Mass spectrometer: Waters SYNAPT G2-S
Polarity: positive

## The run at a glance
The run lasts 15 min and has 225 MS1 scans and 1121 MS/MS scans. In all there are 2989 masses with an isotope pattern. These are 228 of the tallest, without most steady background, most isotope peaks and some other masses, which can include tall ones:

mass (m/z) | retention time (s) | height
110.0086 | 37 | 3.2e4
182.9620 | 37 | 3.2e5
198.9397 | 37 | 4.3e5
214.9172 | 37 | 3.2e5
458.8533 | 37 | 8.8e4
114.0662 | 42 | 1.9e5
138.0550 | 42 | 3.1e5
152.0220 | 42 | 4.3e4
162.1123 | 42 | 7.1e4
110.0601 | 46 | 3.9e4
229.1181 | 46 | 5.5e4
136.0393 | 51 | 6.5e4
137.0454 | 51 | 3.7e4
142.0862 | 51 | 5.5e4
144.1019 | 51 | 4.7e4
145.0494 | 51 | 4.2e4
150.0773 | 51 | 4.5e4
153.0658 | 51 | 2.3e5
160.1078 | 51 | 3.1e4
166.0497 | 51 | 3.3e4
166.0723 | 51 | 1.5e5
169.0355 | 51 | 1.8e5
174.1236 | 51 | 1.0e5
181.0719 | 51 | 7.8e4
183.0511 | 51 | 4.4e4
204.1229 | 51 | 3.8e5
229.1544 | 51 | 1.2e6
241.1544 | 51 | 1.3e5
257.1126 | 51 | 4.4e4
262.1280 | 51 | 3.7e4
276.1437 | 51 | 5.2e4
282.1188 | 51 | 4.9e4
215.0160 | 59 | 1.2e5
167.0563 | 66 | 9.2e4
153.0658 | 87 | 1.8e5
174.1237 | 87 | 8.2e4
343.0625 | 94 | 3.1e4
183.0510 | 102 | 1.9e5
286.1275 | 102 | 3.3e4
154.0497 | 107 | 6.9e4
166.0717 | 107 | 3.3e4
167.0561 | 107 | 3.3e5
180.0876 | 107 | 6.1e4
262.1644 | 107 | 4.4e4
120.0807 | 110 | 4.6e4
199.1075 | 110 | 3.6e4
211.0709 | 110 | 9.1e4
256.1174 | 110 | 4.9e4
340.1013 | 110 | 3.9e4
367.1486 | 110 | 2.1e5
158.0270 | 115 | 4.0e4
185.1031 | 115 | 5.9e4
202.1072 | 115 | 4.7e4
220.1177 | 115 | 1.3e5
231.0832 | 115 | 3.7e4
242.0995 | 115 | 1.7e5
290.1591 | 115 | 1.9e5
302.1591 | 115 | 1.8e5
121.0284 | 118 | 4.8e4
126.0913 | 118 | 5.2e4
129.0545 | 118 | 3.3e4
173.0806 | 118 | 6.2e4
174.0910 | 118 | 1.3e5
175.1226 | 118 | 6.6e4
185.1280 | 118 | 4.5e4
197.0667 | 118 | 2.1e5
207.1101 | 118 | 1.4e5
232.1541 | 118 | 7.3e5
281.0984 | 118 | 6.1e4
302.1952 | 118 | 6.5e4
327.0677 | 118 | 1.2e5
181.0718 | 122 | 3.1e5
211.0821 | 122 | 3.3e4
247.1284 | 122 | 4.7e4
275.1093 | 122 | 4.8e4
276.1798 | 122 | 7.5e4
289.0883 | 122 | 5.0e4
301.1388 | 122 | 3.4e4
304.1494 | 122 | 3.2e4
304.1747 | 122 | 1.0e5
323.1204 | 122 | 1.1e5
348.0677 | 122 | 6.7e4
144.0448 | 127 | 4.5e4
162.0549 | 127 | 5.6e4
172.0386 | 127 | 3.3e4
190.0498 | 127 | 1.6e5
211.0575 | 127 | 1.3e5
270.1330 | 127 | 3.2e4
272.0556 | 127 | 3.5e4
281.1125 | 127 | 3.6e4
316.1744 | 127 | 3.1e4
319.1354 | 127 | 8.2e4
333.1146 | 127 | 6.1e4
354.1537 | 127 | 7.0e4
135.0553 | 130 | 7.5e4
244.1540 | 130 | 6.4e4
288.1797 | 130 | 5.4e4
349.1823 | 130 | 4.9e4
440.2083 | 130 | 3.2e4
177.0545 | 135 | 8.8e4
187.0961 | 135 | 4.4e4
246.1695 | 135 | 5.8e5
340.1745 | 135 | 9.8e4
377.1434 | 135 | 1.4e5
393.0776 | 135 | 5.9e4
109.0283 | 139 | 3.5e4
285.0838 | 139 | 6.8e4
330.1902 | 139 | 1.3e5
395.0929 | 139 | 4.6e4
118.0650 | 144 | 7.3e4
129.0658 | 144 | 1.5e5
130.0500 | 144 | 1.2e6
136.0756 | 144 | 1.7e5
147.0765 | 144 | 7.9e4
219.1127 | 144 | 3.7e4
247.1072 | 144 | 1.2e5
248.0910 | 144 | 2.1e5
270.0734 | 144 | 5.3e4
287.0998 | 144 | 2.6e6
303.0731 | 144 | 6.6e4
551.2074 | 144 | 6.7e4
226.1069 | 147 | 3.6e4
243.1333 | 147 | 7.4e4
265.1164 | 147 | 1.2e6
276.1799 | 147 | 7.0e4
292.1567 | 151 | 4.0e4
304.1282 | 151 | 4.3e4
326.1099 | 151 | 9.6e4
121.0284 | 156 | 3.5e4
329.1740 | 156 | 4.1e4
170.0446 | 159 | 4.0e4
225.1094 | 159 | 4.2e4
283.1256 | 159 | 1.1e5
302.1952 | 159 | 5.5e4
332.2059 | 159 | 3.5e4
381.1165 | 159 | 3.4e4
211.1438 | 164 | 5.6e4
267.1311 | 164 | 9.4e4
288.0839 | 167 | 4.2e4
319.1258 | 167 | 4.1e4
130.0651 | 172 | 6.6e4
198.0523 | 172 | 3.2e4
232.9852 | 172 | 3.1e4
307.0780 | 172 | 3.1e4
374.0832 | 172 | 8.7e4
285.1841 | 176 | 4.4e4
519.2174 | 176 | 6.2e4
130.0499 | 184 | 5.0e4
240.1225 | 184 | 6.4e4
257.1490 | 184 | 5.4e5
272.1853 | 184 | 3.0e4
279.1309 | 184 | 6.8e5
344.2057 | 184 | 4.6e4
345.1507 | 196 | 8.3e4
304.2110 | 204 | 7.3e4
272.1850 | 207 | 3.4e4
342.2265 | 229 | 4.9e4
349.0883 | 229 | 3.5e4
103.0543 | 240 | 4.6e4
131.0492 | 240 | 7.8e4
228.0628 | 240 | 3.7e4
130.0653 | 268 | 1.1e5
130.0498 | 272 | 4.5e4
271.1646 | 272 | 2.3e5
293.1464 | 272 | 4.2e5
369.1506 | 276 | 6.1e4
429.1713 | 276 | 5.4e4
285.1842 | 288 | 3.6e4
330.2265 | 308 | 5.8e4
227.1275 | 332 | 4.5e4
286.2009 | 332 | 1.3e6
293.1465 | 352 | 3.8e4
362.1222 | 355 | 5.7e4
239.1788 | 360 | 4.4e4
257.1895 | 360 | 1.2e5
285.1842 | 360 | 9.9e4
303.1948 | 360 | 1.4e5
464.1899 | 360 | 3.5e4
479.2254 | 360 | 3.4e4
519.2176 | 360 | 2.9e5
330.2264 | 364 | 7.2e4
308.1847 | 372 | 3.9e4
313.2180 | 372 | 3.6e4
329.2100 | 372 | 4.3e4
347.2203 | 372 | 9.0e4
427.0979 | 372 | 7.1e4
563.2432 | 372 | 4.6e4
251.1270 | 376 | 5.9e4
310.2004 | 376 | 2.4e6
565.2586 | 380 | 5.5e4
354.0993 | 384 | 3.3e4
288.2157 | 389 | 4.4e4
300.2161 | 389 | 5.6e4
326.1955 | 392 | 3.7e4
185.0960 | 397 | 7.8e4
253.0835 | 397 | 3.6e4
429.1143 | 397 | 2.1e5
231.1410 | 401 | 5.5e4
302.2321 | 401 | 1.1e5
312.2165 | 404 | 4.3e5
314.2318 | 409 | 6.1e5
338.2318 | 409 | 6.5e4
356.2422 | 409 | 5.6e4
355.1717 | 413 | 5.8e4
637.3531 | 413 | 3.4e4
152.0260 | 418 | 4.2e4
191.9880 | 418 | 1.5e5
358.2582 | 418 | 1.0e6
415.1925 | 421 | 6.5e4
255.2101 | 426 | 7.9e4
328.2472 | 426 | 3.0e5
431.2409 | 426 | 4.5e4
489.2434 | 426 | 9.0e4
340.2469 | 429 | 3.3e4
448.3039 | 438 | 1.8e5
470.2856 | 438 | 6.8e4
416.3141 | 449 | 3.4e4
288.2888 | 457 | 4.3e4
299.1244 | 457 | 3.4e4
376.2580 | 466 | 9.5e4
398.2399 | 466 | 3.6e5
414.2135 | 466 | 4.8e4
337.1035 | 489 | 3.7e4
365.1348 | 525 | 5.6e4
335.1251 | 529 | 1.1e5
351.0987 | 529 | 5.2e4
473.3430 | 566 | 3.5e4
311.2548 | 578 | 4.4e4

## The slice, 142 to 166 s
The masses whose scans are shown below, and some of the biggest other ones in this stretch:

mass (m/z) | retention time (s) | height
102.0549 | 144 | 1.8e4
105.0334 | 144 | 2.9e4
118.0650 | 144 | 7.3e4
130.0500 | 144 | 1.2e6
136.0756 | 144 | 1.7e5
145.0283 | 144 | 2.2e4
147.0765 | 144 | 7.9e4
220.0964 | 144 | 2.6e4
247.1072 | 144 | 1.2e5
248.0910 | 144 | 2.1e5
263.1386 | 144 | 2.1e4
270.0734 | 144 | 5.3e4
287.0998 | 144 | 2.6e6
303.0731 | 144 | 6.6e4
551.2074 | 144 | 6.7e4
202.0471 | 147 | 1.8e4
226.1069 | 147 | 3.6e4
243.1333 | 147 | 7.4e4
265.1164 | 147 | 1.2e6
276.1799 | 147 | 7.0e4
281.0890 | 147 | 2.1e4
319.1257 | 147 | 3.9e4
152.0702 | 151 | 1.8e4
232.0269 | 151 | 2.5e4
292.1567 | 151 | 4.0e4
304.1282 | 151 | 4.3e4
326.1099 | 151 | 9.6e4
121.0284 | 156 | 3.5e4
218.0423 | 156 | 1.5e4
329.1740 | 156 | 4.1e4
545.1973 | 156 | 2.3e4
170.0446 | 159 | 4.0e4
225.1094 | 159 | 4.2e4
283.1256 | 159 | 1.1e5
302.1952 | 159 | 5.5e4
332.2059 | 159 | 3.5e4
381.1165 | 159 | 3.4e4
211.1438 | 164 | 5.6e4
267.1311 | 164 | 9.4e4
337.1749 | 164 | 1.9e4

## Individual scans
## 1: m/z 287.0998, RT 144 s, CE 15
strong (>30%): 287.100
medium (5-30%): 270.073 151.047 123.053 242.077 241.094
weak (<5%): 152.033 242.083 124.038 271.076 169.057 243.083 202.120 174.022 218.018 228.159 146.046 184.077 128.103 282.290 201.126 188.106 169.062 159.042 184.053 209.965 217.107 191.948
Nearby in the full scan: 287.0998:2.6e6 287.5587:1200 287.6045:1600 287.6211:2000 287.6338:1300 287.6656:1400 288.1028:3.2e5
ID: [M+Na]+ of C13H16N2O4, probably Phenylacetylglutamine, NC(=O)CCC(NC(=O)Cc1ccccc1)C(=O)O. (p = 0.90). Likely class: Carboxylic acids and derivatives.
Possible structures for C13H16N2O4 [M+Na]+ (probability): Phenylacetylglutamine, NC(=O)CCC(NC(=O)Cc1ccccc1)C(=O)O (0.90) | something else (0.10)
Peak assignments: 123.053: C4H8N2NaO+ | 124.038: C4H7NNaO2+ | 146.046: C5H8NO4+ | 151.047: C5H8N2NaO2+ | 159.042: C8H8NaO2+ | 184.077: C12H10NO+ | 241.094: C12H14N2NaO2+ (loss of CH2O2) | 270.073: C13H13NNaO4+ (loss of NH3) | 287.100: C13H16N2NaO4+ precursor

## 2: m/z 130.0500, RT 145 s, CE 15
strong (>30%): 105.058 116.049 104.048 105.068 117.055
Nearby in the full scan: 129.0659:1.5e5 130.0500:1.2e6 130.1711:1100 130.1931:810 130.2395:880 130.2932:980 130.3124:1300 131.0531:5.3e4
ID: Tentative composition C5H8NO3+. Possibly formed in the source. Much of the strong signal is not assigned to this ion.

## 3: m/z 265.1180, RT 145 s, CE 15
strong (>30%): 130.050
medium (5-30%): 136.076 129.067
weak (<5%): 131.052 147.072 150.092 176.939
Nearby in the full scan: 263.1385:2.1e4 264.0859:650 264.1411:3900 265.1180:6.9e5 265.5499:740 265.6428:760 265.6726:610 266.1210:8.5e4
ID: Appears at about the same time as scan 1, and the two masses fit one molecule, C13H16N2O4, as [M+Na]+ there and [M+H]+ here. From this scan alone: Likely formula C11H18N2O4 ([M+Na]+, ion C11H18N2NaO4+). (p = 0.74). Likely class: Carboxylic acids and derivatives. Another ion of the same compound would help confirm this.
Peak assignments: 130.050: C5H8NO3+ | 136.076: C8H10NO+

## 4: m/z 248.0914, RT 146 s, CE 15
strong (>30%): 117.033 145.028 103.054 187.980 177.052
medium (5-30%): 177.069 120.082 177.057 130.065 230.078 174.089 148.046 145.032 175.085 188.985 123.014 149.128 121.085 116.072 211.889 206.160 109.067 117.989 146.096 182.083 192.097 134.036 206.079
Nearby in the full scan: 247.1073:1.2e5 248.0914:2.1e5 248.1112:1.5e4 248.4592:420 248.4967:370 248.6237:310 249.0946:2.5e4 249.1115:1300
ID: Tentative composition C13H14NO4+.

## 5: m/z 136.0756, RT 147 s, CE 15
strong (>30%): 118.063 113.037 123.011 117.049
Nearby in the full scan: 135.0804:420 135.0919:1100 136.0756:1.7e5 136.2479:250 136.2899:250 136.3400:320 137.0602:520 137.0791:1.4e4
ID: Tentative composition C8H10NO+.

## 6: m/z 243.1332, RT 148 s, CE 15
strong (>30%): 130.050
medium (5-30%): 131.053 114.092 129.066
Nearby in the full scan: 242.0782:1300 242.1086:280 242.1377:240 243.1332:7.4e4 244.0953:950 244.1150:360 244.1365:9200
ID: Likely formula C11H18N2O4 ([M+H]+, ion C11H19N2O4+). (p = 0.90). Likely class: Carboxylic acids and derivatives.
Possible structures for C11H18N2O4 [M+H]+ (probability): C=CCCCC(=O)NC(CCC(N)=O)C(=O)O (in silico) (0.12) | something else (0.88)
Peak assignments: 114.092: C6H12NO+ | 129.066: C5H9N2O2+ | 130.050: C5H8NO3+

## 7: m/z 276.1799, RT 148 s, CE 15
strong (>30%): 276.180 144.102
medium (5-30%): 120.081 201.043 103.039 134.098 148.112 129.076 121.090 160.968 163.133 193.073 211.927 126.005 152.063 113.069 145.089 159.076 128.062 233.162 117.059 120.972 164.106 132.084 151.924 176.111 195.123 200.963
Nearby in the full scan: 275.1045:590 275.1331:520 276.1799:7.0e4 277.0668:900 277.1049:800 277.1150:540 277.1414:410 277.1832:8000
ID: Tentative composition C13H26NO5+. A better scan would help confirm this. (p = 0.79).
Peak assignments: 103.039: C4H7O3+ | 120.081: C8H10N+ | 134.098: C9H12N+ | 144.102: C7H14NO2+ | 148.112: C10H14N+ | 163.133: C8H19O3+ | 164.106: C10H14NO+ | 195.123: C8H19O5+ (loss of C5H7N) | 276.180: C13H26NO5+ precursor

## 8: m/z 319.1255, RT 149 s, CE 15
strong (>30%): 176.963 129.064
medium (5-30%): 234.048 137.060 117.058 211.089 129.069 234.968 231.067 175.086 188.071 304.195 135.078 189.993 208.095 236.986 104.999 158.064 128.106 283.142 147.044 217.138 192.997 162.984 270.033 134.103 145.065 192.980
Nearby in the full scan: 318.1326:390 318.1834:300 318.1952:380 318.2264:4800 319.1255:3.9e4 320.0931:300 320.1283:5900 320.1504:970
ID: Ion formula C14H20N2NaO5+; adduct and structure open. A better scan would help confirm this.

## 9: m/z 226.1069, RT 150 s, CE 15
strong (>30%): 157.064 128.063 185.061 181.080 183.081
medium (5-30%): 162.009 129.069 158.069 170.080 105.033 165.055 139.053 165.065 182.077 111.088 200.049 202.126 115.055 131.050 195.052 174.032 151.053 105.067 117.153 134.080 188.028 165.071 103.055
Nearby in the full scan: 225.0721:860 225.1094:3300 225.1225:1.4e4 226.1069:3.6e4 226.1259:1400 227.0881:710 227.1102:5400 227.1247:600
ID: Ion formula C11H16NO4+; adduct and structure open. Another ion of the same compound would help confirm this. Much of the strong signal is not assigned to this ion.

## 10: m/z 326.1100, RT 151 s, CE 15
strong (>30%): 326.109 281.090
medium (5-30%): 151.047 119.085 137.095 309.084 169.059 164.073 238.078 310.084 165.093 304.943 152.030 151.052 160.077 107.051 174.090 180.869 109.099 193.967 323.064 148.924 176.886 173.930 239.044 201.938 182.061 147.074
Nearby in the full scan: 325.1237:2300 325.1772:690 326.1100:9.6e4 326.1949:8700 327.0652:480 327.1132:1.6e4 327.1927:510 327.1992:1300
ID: [M+Na]+ of C15H17N3O4, probably indol-3-ylacetylglutamine, NC(=O)CCC(NC(=O)Cc1c[nH]c2ccccc12)C(=O)O. (p = 0.70). Likely class: Carboxylic acids and derivatives. A better scan would help confirm this.
Possible structures for C15H17N3O4 [M+Na]+ (probability): indol-3-ylacetylglutamine, NC(=O)CCC(NC(=O)Cc1c[nH]c2ccccc12)C(=O)O (0.70) | NC(=O)CCC(NC(=O)Cc1cc2ccccc2[nH]1)C(=O)O (0.03) | something else (0.27)
Peak assignments: 107.051: C7H7O+ | 119.085: C9H11+ | 151.047: C5H8N2NaO2+ | 169.059: C5H10N2NaO3+ | 182.061: C12H8NO+ | 281.090: C14H14N2NaO3+ (loss of CH3NO) | 309.084: C15H14N2NaO4+ (loss of NH3) | 326.109: C15H17N3NaO4+ precursor

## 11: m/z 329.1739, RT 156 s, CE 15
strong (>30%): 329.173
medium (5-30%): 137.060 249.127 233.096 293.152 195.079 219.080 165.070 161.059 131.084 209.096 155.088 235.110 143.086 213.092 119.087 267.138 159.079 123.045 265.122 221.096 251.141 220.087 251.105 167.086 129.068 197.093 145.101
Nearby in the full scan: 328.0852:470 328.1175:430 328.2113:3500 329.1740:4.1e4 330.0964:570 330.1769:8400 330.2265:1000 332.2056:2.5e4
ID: Tentative composition C20H25O4+. (p = 0.79).
Peak assignments: 119.087: C9H11+ | 123.045: C7H7O2+ | 131.084: C10H11+ | 137.060: C8H9O2+ | 143.086: C11H11+ | 145.101: C11H13+ | 161.059: C10H9O2+ | 165.070: C13H9+ | 167.086: C13H11+ | 195.079: C14H11O+ | 209.096: C15H13O+ | 213.092: C14H13O2+ | 233.096: C17H13O+ | 235.110: C17H15O+ | 249.127: C18H17O+ | 251.105: C17H15O2+ | 265.122: C18H17O2+ | 267.138: C18H19O2+ (loss of C2H6O2) | 293.152: C20H21O2+ (loss of 2 H2O) | 329.173: C20H25O4+ precursor

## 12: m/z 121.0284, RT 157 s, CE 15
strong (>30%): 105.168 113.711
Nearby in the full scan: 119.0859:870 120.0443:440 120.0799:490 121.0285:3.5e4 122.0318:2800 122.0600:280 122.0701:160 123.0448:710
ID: Tentative composition C7H5O2+. Possibly formed in the source. Much of the strong signal is not assigned to this ion.

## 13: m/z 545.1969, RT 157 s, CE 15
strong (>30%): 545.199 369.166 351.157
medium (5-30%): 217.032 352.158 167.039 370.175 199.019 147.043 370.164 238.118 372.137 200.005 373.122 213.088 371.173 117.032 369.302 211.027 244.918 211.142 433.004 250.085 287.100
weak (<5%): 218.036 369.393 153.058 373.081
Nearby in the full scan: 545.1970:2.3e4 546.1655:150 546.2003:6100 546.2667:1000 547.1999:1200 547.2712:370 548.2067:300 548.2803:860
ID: Tentative composition C26H34NaO11+. (p = 0.81).
Peak assignments: 117.032: C6H6NaO+ | 147.043: C7H8NaO2+ | 213.088: C12H14NaO2+ | 217.032: C6H10NaO7+ | 287.100: C9H19O10+ | 369.166: C20H26NaO5+ | 371.173: C18H27O8+ | 545.199: C26H34NaO11+ precursor

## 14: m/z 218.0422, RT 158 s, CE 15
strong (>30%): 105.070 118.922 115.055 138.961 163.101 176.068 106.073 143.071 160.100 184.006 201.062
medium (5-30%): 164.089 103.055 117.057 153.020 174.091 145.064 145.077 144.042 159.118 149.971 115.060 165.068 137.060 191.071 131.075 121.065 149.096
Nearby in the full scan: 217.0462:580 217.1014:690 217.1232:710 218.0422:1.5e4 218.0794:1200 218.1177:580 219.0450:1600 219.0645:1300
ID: Tentative composition C9H9NNaO4+. Another ion of the same compound would help confirm this. Much of the strong signal is not assigned to this ion.

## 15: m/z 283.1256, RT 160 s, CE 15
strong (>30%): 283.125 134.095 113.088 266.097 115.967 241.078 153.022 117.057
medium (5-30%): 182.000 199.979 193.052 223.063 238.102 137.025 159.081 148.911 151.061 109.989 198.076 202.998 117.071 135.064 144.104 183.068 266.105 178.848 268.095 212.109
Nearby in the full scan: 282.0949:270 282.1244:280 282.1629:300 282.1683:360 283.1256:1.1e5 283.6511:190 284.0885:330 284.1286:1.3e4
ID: Tentative composition C11H20N2NaO5+. Another ion of the same compound would help confirm this.

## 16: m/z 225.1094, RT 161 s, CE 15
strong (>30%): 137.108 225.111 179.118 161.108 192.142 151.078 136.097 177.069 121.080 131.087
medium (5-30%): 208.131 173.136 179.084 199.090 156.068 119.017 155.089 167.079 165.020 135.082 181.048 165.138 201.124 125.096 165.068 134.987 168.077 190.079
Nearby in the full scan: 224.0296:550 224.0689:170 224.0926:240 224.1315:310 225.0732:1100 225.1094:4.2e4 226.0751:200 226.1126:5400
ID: By mass alone: 136.097 C5H14NO3+.

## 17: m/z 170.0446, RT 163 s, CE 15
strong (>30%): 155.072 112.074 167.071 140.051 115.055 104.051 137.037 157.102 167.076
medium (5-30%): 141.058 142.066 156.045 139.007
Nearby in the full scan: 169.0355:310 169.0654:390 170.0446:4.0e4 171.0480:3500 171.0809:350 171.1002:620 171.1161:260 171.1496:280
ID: Tentative composition C7H8NO4+. A better scan would help confirm this. Much of the strong signal is not assigned to this ion.

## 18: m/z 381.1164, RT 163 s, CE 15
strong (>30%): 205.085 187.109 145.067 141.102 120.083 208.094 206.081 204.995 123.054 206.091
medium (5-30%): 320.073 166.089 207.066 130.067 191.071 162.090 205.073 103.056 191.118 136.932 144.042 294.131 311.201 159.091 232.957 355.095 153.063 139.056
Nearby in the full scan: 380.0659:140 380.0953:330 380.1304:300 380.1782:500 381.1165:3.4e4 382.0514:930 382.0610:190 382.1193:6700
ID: Tentative composition C18H21O9+. A better scan would help confirm this. Much of the strong signal is not assigned to this ion.

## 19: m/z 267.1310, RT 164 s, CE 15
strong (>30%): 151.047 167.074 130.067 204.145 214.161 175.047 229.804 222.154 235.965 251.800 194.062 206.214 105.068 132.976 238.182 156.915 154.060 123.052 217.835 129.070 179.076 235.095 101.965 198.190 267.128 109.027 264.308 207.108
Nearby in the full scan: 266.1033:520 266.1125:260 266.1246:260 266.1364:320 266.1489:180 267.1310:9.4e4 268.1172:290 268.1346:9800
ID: Tentative composition C11H20N2NaO4+. A better scan would help confirm this. Much of the strong signal is not assigned to this ion.

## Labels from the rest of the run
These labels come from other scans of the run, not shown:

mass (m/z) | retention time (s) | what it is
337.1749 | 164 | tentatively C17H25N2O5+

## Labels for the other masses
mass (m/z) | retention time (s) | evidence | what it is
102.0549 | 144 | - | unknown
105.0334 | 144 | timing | probably an in-source fragment of the molecule that gives 226.1069 (C11H16NO4+)
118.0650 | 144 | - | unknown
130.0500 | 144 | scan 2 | tentatively C5H8NO3+ (the spectrum may be mixed)
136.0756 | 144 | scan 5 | tentatively C8H10NO+
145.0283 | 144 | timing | probably an in-source fragment of the molecule that gives 248.0910 (tentatively C13H14NO4+)
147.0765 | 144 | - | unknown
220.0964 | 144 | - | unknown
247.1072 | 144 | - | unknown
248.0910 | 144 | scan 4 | tentatively C13H14NO4+
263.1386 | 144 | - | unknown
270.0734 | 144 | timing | probably an in-source fragment of the molecule that gives 287.0998 (likely Phenylacetylglutamine)
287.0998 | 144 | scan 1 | likely Phenylacetylglutamine, C13H16N2O4 [M+Na]+
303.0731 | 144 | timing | probably [M+K]+ of the molecule that gives 287.0998 (likely Phenylacetylglutamine)
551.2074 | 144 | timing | probably [2M+Na]+ of the molecule that gives 287.0998 (likely Phenylacetylglutamine)
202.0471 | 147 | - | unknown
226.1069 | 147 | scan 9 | probably C11H16NO4+ (the spectrum may be mixed)
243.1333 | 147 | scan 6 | probably C11H18N2O4 [M+H]+
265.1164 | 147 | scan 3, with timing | probably C11H18N2O4 [M+Na]+, though it may just be [M+H]+ of the molecule that gives 287.0998 (likely Phenylacetylglutamine)
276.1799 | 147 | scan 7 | tentatively C13H26NO5+
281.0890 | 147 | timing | probably an in-source fragment of the molecule that gives 326.1099 (likely indol-3-ylacetylglutamine)
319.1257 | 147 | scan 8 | probably C14H20N2NaO5+
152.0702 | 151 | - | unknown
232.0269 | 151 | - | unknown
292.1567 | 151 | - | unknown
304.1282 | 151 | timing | probably [M+H]+ of the molecule that gives 326.1099 (likely indol-3-ylacetylglutamine)
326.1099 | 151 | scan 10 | likely indol-3-ylacetylglutamine, C15H17N3O4 [M+Na]+
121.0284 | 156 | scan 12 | tentatively C7H5O2+ (the spectrum may be mixed)
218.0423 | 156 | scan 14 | tentatively C9H9NNaO4+ (the spectrum may be mixed)
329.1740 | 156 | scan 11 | tentatively C20H25O4+
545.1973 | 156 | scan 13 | tentatively C26H34NaO11+
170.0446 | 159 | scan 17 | tentatively C7H8NO4+ (the spectrum may be mixed)
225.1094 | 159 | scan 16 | unknown
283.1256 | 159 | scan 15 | tentatively C11H20N2NaO5+
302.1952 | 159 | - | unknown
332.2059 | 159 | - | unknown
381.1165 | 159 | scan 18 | tentatively C18H21O9+ (the spectrum may be mixed)
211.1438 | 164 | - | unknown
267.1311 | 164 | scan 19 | tentatively C11H20N2NaO4+ (the spectrum may be mixed)

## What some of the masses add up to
- At 144 s, 4 masses probably come from one molecule, likely Phenylacetylglutamine (C13H16N2O4): 287.0998 [M+Na]+, 303.0731 [M+K]+, 551.2074 [2M+Na]+ and 270.0734 fragment.
- At 151 s, 3 masses probably come from one molecule, likely indol-3-ylacetylglutamine (C15H17N3O4): 326.1099 [M+Na]+, 304.1282 [M+H]+ and 281.0890 fragment.